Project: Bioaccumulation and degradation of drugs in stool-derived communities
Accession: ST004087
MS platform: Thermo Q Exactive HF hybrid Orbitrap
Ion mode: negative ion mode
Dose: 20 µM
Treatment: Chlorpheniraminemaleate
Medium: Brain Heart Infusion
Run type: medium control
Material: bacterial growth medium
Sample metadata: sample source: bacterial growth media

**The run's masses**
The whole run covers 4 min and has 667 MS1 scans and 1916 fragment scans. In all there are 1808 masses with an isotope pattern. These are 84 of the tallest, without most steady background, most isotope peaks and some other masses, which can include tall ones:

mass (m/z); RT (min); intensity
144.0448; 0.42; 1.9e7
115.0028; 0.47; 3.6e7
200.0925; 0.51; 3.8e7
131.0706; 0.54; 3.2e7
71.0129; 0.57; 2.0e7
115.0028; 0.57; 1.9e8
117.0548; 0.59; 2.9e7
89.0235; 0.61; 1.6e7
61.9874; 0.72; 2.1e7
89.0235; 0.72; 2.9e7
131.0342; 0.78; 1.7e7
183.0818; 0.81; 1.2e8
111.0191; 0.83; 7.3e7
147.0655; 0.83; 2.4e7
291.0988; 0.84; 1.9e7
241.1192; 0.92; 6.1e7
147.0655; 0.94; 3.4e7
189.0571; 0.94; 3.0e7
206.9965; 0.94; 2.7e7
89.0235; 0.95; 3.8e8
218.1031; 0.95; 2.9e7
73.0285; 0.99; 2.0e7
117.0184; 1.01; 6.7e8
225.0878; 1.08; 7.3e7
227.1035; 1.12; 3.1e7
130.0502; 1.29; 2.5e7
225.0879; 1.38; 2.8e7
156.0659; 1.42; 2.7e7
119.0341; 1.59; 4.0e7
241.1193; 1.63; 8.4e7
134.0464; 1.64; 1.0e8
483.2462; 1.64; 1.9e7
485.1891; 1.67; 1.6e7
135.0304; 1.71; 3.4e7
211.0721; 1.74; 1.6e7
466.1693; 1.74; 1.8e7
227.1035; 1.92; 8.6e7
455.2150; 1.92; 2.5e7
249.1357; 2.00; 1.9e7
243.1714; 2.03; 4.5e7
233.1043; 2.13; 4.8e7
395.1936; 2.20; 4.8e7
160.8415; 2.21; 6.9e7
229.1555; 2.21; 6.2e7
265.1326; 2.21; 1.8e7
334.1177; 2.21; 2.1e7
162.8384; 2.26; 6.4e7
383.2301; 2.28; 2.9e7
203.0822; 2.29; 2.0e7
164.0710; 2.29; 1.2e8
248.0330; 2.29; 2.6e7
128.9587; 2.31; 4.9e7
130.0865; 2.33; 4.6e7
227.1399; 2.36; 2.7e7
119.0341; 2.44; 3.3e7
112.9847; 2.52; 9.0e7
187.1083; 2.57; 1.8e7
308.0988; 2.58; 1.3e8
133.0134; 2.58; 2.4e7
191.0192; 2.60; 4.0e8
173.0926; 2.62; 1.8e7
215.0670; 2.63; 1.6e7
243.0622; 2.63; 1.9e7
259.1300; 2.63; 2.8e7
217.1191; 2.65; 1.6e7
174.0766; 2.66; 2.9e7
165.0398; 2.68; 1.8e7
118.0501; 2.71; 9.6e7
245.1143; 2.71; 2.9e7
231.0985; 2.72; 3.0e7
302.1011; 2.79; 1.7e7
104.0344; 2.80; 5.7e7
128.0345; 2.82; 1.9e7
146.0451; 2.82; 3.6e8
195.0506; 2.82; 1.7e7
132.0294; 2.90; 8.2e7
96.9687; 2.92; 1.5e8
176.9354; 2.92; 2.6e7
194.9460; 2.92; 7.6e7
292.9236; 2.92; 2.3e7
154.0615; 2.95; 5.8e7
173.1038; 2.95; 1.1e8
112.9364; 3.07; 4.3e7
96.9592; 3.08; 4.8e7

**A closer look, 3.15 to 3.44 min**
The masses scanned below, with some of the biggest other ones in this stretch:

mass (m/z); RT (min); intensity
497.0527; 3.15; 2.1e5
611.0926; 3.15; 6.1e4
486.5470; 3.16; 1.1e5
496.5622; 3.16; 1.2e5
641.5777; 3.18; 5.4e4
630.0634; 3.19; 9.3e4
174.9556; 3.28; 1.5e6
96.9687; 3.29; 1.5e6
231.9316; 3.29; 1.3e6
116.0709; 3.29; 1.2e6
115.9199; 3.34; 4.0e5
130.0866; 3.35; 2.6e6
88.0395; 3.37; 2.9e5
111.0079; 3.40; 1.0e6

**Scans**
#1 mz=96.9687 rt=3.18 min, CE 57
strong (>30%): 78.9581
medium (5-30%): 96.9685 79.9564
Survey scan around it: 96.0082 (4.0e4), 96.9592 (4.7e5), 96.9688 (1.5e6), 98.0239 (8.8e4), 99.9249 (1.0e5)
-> Losses from the precursor: H2O to 78.9581. Tentative composition CH2ClO3-. A better scan would help confirm this.

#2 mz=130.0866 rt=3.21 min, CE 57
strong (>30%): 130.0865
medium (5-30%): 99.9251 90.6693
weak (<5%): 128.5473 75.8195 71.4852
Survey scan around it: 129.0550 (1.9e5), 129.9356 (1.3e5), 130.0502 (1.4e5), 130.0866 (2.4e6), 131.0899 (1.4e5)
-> Tentative composition C6H12NO2-. A better scan would help confirm this.

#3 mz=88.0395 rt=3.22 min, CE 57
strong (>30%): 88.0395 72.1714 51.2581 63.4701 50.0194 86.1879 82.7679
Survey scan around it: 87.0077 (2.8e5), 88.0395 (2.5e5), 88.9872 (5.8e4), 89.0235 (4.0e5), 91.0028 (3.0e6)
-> Tentative composition C3H6NO2-. Possibly formed in the source. Some main peaks are unassigned, so the spectrum may be mixed.

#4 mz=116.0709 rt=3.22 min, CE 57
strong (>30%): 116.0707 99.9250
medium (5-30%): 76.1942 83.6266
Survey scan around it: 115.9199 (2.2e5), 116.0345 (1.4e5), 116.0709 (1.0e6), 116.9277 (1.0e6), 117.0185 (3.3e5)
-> Ion formula C5H10NO2-; adduct and structure open. A better scan would help confirm this.

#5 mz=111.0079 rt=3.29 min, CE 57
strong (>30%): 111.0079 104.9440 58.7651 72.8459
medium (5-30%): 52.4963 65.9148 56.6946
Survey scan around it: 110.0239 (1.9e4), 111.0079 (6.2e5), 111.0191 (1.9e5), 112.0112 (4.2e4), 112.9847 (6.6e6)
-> Ion formula C5H3O3-; adduct and structure open. A better scan would help confirm this. Some main peaks are unassigned, so the spectrum may be mixed.

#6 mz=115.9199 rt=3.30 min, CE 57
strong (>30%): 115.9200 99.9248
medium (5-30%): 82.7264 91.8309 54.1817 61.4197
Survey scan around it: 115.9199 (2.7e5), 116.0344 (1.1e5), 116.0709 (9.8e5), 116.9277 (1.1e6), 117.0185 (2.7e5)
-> Likely inorganic or metal-containing ion. A better scan would help confirm this. The spectrum may be mixed.

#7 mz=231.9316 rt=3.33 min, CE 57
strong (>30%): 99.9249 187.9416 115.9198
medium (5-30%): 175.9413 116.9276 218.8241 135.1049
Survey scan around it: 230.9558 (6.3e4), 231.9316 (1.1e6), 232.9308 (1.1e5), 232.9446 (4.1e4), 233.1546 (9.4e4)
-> Likely inorganic or metal-containing ion.

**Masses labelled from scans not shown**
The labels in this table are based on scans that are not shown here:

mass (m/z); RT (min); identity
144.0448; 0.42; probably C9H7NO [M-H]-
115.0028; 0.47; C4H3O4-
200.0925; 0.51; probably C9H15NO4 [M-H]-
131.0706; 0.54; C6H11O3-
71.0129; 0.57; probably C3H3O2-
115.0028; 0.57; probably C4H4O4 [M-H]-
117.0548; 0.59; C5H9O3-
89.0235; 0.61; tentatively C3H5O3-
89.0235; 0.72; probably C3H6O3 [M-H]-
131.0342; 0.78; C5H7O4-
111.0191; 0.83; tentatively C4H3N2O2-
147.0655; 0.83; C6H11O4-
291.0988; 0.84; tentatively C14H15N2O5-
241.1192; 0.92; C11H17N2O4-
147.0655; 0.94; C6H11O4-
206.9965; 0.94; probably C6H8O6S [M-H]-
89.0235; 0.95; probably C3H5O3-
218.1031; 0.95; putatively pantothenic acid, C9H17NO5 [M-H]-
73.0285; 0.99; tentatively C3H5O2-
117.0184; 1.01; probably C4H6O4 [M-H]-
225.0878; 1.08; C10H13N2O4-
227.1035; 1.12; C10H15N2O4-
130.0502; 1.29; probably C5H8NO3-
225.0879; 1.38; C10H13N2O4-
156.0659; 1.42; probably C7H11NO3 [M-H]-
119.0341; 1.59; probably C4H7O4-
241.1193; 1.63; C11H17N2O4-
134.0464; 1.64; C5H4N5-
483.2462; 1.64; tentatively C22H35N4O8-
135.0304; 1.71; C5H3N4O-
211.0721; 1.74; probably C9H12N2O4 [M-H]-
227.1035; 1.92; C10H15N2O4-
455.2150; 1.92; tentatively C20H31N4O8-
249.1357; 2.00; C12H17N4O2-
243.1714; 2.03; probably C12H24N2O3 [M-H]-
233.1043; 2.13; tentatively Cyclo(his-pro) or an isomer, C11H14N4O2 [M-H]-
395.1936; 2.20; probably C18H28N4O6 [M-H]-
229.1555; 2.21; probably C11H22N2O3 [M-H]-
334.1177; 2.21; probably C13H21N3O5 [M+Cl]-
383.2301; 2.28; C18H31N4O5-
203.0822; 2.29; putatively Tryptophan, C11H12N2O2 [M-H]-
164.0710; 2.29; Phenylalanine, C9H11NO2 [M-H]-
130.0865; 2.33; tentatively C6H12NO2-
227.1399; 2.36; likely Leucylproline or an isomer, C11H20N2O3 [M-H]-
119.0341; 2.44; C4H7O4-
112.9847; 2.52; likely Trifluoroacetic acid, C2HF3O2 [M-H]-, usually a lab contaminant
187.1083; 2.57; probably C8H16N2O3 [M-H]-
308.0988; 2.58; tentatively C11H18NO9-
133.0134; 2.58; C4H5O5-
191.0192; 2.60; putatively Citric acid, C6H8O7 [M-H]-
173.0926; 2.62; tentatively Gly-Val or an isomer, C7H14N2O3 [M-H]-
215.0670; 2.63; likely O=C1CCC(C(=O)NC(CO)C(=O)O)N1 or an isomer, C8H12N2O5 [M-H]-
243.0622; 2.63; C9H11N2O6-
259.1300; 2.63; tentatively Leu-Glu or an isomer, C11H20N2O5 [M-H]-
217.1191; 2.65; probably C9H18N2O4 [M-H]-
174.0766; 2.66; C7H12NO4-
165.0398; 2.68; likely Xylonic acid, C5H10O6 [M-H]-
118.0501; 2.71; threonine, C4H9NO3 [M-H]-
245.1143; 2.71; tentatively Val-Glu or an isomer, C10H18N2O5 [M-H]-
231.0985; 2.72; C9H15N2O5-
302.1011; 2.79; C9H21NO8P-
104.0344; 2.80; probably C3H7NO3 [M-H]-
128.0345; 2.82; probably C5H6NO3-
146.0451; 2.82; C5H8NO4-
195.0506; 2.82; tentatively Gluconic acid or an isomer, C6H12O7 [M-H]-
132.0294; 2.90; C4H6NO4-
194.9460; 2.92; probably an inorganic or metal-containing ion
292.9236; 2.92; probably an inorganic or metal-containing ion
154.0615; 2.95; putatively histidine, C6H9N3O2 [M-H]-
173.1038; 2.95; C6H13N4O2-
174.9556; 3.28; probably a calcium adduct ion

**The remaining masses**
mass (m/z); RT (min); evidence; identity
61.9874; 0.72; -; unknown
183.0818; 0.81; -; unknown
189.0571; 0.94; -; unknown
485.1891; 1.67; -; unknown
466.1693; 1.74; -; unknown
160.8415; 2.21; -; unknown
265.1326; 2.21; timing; probably [M+Cl]- of the molecule that gives 229.1555 (C11H22N2O3)
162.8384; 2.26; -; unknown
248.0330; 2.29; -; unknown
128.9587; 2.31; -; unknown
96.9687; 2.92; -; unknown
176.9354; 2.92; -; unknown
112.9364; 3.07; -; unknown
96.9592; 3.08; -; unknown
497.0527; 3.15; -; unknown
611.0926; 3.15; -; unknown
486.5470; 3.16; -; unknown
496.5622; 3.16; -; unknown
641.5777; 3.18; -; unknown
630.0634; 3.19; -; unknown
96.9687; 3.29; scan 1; tentatively CH2ClO3-
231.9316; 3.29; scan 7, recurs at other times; probably an inorganic or metal-containing ion (perhaps background, or a peak's tail)
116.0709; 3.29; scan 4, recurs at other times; probably C5H10NO2- (perhaps background, or a peak's tail)
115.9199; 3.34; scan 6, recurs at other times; probably an inorganic or metal-containing ion (perhaps background, or a peak's tail)
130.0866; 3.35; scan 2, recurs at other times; tentatively C6H12NO2- (perhaps background, or a peak's tail)
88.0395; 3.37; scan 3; tentatively C3H6NO2- (the spectrum may be mixed)
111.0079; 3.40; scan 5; probably C5H3O3- (the spectrum may be mixed)

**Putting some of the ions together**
- At 2.21 min, 2 masses probably come from one molecule, C11H22N2O3: 229.1555 [M-H]- and 265.1326 [M+Cl]-.